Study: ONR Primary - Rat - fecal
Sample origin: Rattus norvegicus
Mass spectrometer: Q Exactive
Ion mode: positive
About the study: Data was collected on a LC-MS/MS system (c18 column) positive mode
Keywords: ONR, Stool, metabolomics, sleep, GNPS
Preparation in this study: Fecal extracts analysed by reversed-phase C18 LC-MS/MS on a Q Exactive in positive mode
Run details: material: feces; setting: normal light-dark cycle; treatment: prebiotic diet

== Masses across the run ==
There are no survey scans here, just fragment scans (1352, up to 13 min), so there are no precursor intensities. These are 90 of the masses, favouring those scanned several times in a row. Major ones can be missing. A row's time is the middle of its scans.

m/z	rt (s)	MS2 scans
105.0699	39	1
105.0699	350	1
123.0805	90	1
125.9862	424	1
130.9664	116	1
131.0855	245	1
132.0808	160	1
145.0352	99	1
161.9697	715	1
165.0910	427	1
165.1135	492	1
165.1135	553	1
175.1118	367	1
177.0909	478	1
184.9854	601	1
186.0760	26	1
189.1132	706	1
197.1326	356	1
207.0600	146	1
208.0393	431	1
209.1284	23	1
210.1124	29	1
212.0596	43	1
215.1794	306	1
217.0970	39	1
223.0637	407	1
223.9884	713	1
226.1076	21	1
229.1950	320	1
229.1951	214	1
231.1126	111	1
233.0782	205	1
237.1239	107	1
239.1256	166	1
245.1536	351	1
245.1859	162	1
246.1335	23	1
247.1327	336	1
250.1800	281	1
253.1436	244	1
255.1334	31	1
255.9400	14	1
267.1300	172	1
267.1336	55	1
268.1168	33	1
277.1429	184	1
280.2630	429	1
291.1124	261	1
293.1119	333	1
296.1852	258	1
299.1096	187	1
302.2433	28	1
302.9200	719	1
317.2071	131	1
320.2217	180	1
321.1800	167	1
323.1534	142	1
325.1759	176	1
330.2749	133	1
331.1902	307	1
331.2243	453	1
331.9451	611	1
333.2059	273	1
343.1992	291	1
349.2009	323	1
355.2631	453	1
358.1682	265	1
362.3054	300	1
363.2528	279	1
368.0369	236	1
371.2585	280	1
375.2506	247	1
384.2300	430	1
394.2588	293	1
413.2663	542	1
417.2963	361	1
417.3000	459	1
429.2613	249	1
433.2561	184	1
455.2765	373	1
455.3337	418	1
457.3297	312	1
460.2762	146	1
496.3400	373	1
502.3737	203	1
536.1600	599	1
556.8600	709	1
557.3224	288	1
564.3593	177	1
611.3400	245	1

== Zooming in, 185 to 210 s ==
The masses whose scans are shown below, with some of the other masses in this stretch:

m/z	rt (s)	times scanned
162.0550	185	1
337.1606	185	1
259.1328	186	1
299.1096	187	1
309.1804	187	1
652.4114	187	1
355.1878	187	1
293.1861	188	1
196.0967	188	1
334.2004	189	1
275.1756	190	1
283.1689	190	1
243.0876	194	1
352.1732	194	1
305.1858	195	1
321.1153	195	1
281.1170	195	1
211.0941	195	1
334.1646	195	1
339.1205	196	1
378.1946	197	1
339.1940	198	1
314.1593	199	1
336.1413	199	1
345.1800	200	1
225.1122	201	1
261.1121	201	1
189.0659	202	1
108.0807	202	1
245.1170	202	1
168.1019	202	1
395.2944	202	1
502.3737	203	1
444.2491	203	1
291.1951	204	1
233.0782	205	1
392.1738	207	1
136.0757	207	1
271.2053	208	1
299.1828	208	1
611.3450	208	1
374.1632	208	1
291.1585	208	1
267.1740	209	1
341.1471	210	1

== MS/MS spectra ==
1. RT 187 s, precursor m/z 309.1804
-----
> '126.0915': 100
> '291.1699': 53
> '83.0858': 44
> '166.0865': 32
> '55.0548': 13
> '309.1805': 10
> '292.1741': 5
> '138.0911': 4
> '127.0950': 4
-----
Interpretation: Best ion formula, uncertain: C16H25N2O4+. Another ion of the same compound would help confirm this. (p = 0.58).
Fragment ions:
- 309.1805: C16H25N2O4+ (precursor)
- 291.1699: C16H23N2O3+ (loss of H2O)
- 166.0865: C9H12NO2+
- 126.0915: C7H12NO+
- 83.0858: C6H11+
- 55.0548: C4H7+

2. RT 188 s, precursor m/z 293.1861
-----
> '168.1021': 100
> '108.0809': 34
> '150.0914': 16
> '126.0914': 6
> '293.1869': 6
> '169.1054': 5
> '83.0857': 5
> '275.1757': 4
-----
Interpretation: Ion formula C16H25N2O3+; adduct and structure open. (p = 0.98).
Fragment ions:
- 293.1869: C16H25N2O3+ (precursor)
- 275.1757: C16H23N2O2+ (loss of H2O)
- 168.1021: C9H14NO2+
- 150.0914: C9H12NO+
- 126.0914: C7H12NO+
- 108.0809: C7H10N+
- 83.0857: C6H11+

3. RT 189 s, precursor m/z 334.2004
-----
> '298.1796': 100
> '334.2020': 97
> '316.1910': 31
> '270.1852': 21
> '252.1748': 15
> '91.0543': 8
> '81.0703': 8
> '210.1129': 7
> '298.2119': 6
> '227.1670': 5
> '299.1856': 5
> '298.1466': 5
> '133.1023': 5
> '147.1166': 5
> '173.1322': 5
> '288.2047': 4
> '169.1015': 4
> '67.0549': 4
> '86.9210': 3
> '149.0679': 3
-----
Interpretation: Likely formula C19H27NO4 ([M+H]+, ion C19H28NO4+). (p = 0.77).
Ranked candidates for C19H27NO4 [M+H]+:
- Drotebanol, COc1ccc2c(c1OC)C13CCN(C)C(C2)C1(O)CCC(O)C3, p=31%
- other, p=69%
Fragment ions:
- 334.2020: C19H28NO4+ (precursor)
- 316.1910: C19H26NO3+ (loss of H2O)
- 298.1796: C19H24NO2+ (loss of 2 H2O)
- 270.1852: C18H24NO+ (loss of CH2O2 + H2O)
- 252.1748: C18H22N+
- 210.1129: C11H16NO3+
- 173.1322: C13H17+
- 147.1166: C11H15+
- 133.1023: C10H13+
- 91.0543: C7H7+
- 81.0703: C6H9+

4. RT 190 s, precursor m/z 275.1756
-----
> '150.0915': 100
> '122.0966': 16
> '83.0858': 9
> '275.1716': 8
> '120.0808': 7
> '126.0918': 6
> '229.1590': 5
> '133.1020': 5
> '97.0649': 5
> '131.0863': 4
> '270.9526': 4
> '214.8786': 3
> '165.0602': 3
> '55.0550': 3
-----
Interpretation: Best ion formula, uncertain: C16H23N2O2+. (p = 0.73).
Fragment ions:
- 150.0915: C9H12NO+
- 133.1020: C10H13+
- 131.0863: C10H11+
- 126.0918: C7H12NO+
- 122.0966: C8H12N+
- 120.0808: C8H10N+
- 97.0649: C6H9O+
- 83.0858: C6H11+

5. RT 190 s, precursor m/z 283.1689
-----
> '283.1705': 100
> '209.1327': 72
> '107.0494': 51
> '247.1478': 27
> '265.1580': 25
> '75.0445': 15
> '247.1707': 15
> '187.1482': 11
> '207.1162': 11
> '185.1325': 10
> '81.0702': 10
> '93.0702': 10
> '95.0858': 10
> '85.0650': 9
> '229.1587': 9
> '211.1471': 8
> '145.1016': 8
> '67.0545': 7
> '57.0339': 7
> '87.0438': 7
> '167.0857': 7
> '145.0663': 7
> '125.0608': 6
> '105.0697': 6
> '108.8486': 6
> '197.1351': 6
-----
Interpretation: Ion formula C19H23O2+; adduct and structure open. (p = 0.92).
Fragment ions:
- 283.1705: C19H23O2+ (precursor)
- 265.1580: C19H21O+ (loss of H2O)
- 247.1478: C19H19+ (loss of 2 H2O)
- 229.1587: C16H21O+ (loss of C3H2O)
- 209.1327: C16H17+ (loss of C3H6O2)
- 207.1162: C16H15+ (loss of C3H8O2)
- 187.1482: C14H19+ (loss of C5H4O2)
- 185.1325: C14H17+ (loss of C5H6O2)
- 167.0857: C13H11+
- 145.1016: C11H13+
- 125.0608: C7H9O2+
- 107.0494: C7H7O+
- 105.0697: C8H9+
- 95.0858: C7H11+
- 93.0702: C7H9+
- 87.0438: C4H7O2+
- 85.0650: C5H9O+
- 81.0702: C6H9+
- 75.0445: C3H7O2+
- 67.0545: C5H7+
- 57.0339: C3H5O+

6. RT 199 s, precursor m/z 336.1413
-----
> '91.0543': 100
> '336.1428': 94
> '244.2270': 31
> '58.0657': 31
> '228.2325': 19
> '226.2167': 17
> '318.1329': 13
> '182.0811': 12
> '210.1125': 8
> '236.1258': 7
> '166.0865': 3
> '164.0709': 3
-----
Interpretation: Ion formula C15H23NNaO6+; adduct and structure open. Another ion of the same compound would help confirm this. (p = 0.95).
Fragment ions:
- 336.1428: C15H23NNaO6+ (precursor)
- 318.1329: C15H21NNaO5+ (loss of H2O)
- 236.1258: C11H19NNaO3+
- 210.1125: C11H16NO3+
- 182.0811: C9H12NO3+
- 91.0543: C7H7+
- 58.0657: C3H8N+

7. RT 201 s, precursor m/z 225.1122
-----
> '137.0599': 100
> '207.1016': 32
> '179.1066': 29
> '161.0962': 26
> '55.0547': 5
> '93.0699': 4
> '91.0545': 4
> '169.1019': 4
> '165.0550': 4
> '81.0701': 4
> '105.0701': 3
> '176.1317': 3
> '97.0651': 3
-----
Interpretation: Likely formula C12H16O4 ([M+H]+, ion C12H17O4+). (p = 0.97).
Fragment ions:
- 207.1016: C12H15O3+ (loss of H2O)
- 179.1066: C11H15O2+ (loss of CH2O2)
- 161.0962: C11H13O+ (loss of CH2O2 + H2O)
- 137.0599: C8H9O2+ (loss of C4H8O2)
- 93.0699: C7H9+
- 91.0545: C7H7+
- 55.0547: C4H7+

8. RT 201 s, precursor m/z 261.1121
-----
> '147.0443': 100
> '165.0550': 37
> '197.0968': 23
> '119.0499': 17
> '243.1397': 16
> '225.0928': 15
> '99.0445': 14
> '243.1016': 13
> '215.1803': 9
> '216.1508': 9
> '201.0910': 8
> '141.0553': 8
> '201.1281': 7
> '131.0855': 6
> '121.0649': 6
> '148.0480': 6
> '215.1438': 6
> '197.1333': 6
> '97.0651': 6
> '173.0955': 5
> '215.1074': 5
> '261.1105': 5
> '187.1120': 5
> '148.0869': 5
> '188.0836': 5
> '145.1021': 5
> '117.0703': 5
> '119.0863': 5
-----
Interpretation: Ion formula C15H17O4+; adduct and structure open. (p = 0.99).
Fragment ions:
- 261.1105: C15H17O4+ (precursor)
- 243.1016: C15H15O3+ (loss of H2O)
- 215.1074: C14H15O2+ (loss of CH2O2)
- 201.0910: C13H13O2+ (loss of C2H4O2)
- 197.0968: C14H13O+ (loss of CH2O2 + H2O)
- 187.1120: C13H15O+ (loss of C2H2O3)
- 173.0955: C12H13O+ (loss of C3H4O3)
- 165.0550: C9H9O3+ (loss of C6H8O)
- 147.0443: C9H7O2+
- 145.1021: C11H13+
- 141.0553: C7H9O3+
- 131.0855: C10H11+
- 121.0649: C8H9O+
- 119.0863: C9H11+
- 119.0499: C8H7O+
- 117.0703: C9H9+
- 99.0445: C5H7O2+
- 97.0651: C6H9O+

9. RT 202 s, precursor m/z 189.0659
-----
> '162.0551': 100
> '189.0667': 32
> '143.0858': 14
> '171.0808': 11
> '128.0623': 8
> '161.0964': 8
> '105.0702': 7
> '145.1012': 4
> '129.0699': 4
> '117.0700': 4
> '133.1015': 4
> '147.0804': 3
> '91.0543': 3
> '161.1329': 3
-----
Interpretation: Likely formula C10H8N2O2 ([M+H]+, ion C10H9N2O2+). (p = 0.96).
Ranked candidates for C10H8N2O2 [M+H]+:
- 4-oxo-1H-quinoline-2-carboxamide, NC(=O)c1cc(=O)c2ccccc2[nH]1, p=9%
- 8-hydroxyquinoline-2-carboxamide, NC(=O)c1ccc2cccc(O)c2n1, p=7%
- other, p=84%
Fragment ions:
- 189.0667: C10H9N2O2+ (precursor)
- 162.0551: C9H8NO2+ (loss of HCN)
- 105.0702: C8H9+ (loss of C2N2O2)

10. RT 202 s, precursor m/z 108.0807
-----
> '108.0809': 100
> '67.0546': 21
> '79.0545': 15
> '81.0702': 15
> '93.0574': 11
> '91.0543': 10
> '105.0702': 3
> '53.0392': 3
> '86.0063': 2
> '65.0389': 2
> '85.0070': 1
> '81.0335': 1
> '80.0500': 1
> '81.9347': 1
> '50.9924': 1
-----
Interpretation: Ion formula C7H10N+; adduct and structure open. (p = 1.00).
Fragment ions:
- 108.0809: C7H10N+ (precursor)
- 93.0574: C6H7N+•
- 91.0543: C7H7+ (loss of NH3)
- 81.0702: C6H9+ (loss of HCN)
- 80.0500: C5H6N+ (loss of C2H4)
- 79.0545: C6H7+ (loss of CH3N)
- 67.0546: C5H7+ (loss of C2H3N)
- 65.0389: C5H5+ (loss of C2H5N)
- 53.0392: C4H5+ (loss of C3H5N)

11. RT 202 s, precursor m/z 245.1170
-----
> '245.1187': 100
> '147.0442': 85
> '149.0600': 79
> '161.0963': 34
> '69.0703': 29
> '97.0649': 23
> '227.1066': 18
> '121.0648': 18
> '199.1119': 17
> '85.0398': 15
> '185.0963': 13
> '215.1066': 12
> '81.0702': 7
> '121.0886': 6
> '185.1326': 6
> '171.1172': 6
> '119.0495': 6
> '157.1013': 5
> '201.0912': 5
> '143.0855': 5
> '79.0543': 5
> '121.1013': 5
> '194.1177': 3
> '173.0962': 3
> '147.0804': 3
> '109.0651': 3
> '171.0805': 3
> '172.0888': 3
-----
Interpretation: Ion formula C15H17O3+; adduct and structure open. (p = 0.99).
Fragment ions:
- 245.1187: C15H17O3+ (precursor)
- 227.1066: C15H15O2+ (loss of H2O)
- 215.1066: C14H15O2+ (loss of CH2O)
- 201.0912: C13H13O2+ (loss of C2H4O)
- 199.1119: C14H15O+ (loss of CH2O2)
- 185.0963: C13H13O+ (loss of C2H4O2)
- 171.1172: C13H15+ (loss of C2H2O3)
- 161.0963: C11H13O+ (loss of C4H4O2)
- 157.1013: C12H13+ (loss of C3H4O3)
- 149.0600: C9H9O2+ (loss of C6H8O)
- 147.0442: C9H7O2+ (loss of C6H10O)
- 143.0855: C11H11+
- 121.1013: C9H13+
- 121.0648: C8H9O+
- 119.0495: C8H7O+
- 97.0649: C6H9O+
- 81.0702: C6H9+
- 79.0543: C6H7+
- 69.0703: C5H9+

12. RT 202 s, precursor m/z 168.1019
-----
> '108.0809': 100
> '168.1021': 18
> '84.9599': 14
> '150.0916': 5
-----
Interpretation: Likely formula C9H13NO2 ([M+H]+, ion C9H14NO2+). (p = 0.99).
Fragment ions:
- 168.1021: C9H14NO2+ (precursor)
- 150.0916: C9H12NO+ (loss of H2O)
- 108.0809: C7H10N+ (loss of C2H4O2)

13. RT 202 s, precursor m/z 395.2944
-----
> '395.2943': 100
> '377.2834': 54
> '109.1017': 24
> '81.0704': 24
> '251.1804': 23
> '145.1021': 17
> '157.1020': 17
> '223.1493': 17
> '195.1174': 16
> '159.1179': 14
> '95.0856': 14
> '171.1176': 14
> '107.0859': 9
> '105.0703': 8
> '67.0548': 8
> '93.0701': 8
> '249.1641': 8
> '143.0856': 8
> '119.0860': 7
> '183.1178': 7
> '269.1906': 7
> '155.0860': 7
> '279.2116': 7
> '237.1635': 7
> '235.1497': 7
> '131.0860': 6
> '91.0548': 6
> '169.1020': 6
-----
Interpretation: Ion formula C27H39O2+; adduct and structure open. (p = 0.99). Class: Steroids and steroid derivatives.
Fragment ions:
- 395.2943: C27H39O2+ (precursor)
- 377.2834: C27H37O+ (loss of H2O)
- 279.2116: C21H27+
- 269.1906: C19H25O+
- 251.1804: C19H23+
- 249.1641: C19H21+
- 237.1635: C18H21+
- 223.1493: C17H19+
- 195.1174: C15H15+
- 183.1178: C14H15+
- 171.1176: C13H15+
- 169.1020: C13H13+
- 159.1179: C12H15+
- 157.1020: C12H13+
- 155.0860: C12H11+
- 145.1021: C11H13+
- 143.0856: C11H11+
- 131.0860: C10H11+
- 119.0860: C9H11+
- 109.1017: C8H13+
- 107.0859: C8H11+
- 105.0703: C8H9+
- 95.0856: C7H11+
- 93.0701: C7H9+
- 91.0548: C7H7+
- 81.0704: C6H9+
- 67.0548: C5H7+

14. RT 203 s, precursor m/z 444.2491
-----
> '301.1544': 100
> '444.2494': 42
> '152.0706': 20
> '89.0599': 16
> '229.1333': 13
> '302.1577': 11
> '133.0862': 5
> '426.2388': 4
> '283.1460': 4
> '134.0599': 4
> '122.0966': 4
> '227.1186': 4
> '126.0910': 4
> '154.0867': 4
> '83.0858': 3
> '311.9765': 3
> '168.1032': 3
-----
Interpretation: Ion formula C24H34N3O5+; adduct and structure open. (p = 0.93).
Fragment ions:
- 444.2494: C24H34N3O5+ (precursor)
- 426.2388: C24H32N3O4+ (loss of H2O)
- 301.1544: C17H21N2O3+
- 229.1333: C14H17N2O+
- 152.0706: C8H10NO2+
- 134.0599: C8H8NO+

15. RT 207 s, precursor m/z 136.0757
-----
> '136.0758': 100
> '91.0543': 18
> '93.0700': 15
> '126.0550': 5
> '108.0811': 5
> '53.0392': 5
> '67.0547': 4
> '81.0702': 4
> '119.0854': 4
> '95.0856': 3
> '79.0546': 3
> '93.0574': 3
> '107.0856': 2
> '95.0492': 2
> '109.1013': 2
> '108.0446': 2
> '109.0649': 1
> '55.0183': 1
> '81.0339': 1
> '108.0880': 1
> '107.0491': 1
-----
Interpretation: Ion formula C8H10NO+; adduct and structure open. (p = 1.00).
Fragment ions:
- 136.0758: C8H10NO+ (precursor)
- 109.0649: C7H9O+ (loss of HCN)
- 108.0811: C7H10N+ (loss of CO)
- 108.0446: C6H6NO+ (loss of C2H4)
- 95.0492: C6H7O+ (loss of C2H3N)
- 93.0700: C7H9+ (loss of HNCO)
- 91.0543: C7H7+ (loss of CH3NO)
- 81.0702: C6H9+ (loss of C2HNO)
- 81.0339: C5H5O+ (loss of C3H5N)
- 79.0546: C6H7+ (loss of C2H3NO)
- 67.0547: C5H7+ (loss of C3H3NO)
- 55.0183: C3H3O+ (loss of C5H7N)
- 53.0392: C4H5+ (loss of C4H5NO)

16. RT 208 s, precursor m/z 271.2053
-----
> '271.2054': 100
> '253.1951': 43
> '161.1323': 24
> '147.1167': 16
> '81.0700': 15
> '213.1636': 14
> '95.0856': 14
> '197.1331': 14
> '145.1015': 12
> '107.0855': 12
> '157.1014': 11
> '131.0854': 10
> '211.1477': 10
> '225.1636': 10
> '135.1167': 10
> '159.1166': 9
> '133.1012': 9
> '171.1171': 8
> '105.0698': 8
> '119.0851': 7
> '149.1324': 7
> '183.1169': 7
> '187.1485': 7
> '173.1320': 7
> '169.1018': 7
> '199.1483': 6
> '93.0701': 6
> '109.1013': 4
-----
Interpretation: Ion formula C19H27O+; adduct and structure open. (p = 1.00). Class: Steroids and steroid derivatives.
Fragment ions:
- 271.2054: C19H27O+ (precursor)
- 253.1951: C19H25+ (loss of H2O)
- 225.1636: C17H21+ (loss of C2H6O)
- 213.1636: C16H21+ (loss of C3H6O)
- 211.1477: C16H19+ (loss of C3H8O)
- 199.1483: C15H19+ (loss of C4H8O)
- 197.1331: C15H17+ (loss of C4H10O)
- 187.1485: C14H19+ (loss of C5H8O)
- 183.1169: C14H15+ (loss of C5H12O)
- 173.1320: C13H17+ (loss of C6H10O)
- 171.1171: C13H15+
- 169.1018: C13H13+
- 161.1323: C12H17+
- 159.1166: C12H15+
- 157.1014: C12H13+
- 149.1324: C11H17+
- 147.1167: C11H15+
- 145.1015: C11H13+
- 135.1167: C10H15+
- 133.1012: C10H13+
- 131.0854: C10H11+
- 119.0851: C9H11+
- 109.1013: C8H13+
- 107.0855: C8H11+
- 105.0698: C8H9+
- 95.0856: C7H11+
- 93.0701: C7H9+
- 81.0700: C6H9+

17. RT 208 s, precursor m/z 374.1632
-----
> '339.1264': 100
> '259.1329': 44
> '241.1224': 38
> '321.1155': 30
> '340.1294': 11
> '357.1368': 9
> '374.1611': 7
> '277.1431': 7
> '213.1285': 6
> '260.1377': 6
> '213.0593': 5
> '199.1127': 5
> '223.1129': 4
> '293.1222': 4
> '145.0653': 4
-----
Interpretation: Likely formula C17H24O6S ([M+NH4]+, ion C17H28NO6S+). (p = 0.98).
Fragment ions:
- 374.1611: C17H28NO6S+ (precursor)
- 357.1368: C17H25O6S+ (loss of NH3)
- 339.1264: C17H23O5S+ (loss of H2O + NH3)
- 321.1155: C17H21O4S+ (loss of 2 H2O + NH3)
- 293.1222: C16H21O3S+
- 277.1431: C16H21O4+
- 259.1329: C16H19O3+
- 241.1224: C16H17O2+
- 223.1129: C16H15O+
- 213.1285: C15H17O+
- 199.1127: C14H15O+

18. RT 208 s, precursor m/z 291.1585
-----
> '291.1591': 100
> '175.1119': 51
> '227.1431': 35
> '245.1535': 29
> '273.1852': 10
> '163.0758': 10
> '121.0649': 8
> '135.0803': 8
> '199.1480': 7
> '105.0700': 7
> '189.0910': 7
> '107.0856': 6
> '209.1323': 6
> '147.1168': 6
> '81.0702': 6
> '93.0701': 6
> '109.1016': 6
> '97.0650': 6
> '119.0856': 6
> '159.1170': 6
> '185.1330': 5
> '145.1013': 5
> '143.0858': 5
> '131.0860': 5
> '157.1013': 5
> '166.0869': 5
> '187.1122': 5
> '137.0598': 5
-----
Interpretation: Best ion formula, uncertain: C17H23O4+. (p = 0.72).
Fragment ions:
- 291.1591: C17H23O4+ (precursor)
- 245.1535: C16H21O2+ (loss of CH2O2)
- 227.1431: C16H19O+ (loss of CH2O2 + H2O)
- 209.1323: C16H17+
- 199.1480: C15H19+ (loss of C2H4O4)
- 189.0910: C12H13O2+
- 187.1122: C13H15O+
- 185.1330: C14H17+
- 175.1119: C12H15O+
- 163.0758: C10H11O2+
- 159.1170: C12H15+
- 157.1013: C12H13+
- 147.1168: C11H15+
- 145.1013: C11H13+
- 143.0858: C11H11+
- 137.0598: C8H9O2+
- 135.0803: C9H11O+
- 131.0860: C10H11+
- 121.0649: C8H9O+
- 119.0856: C9H11+
- 109.1016: C8H13+
- 107.0856: C8H11+
- 105.0700: C8H9+
- 97.0650: C6H9O+
- 93.0701: C7H9+
- 81.0702: C6H9+

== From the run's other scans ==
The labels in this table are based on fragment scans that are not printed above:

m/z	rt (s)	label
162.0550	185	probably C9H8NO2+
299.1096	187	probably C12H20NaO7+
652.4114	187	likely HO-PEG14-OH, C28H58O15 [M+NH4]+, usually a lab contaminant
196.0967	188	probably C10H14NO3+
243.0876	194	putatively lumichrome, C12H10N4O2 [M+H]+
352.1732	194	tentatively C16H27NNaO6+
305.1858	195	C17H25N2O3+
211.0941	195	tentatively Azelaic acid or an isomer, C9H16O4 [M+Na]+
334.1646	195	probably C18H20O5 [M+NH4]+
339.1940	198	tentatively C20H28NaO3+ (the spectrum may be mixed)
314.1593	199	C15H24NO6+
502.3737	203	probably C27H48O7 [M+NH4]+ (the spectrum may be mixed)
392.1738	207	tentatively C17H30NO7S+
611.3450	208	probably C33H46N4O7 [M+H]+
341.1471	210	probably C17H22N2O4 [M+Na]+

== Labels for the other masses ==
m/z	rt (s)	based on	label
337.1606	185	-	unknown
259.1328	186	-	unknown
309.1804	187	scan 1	tentatively C16H25N2O4+
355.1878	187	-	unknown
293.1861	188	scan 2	C16H25N2O3+
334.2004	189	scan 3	probably C19H27NO4 [M+H]+
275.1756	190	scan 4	tentatively C16H23N2O2+
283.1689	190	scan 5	C19H23O2+
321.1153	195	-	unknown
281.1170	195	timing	probably [M+H-2H2O]+ of the molecule that gives 334.1646 (C18H20O5)
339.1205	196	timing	probably [M+Na]+ of the molecule that gives 334.1646 (C18H20O5)
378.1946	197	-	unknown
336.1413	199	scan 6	probably C15H23NNaO6+
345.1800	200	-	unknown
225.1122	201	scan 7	probably C12H16O4 [M+H]+
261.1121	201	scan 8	C15H17O4+
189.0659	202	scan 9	probably C10H8N2O2 [M+H]+
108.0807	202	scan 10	C7H10N+
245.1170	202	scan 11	C15H17O3+
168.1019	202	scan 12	probably C9H13NO2 [M+H]+
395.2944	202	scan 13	C27H39O2+
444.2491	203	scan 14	C24H34N3O5+
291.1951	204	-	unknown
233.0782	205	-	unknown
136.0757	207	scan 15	C8H10NO+
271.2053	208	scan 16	C19H27O+
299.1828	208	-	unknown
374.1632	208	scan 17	probably C17H24O6S [M+NH4]+
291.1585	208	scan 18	tentatively C17H23O4+
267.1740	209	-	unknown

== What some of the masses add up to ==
- At 195 s, 3 masses probably come from one molecule, C18H20O5: 334.1646 [M+NH4]+, 339.1205 [M+Na]+ and 281.1170 [M+H-2H2O]+.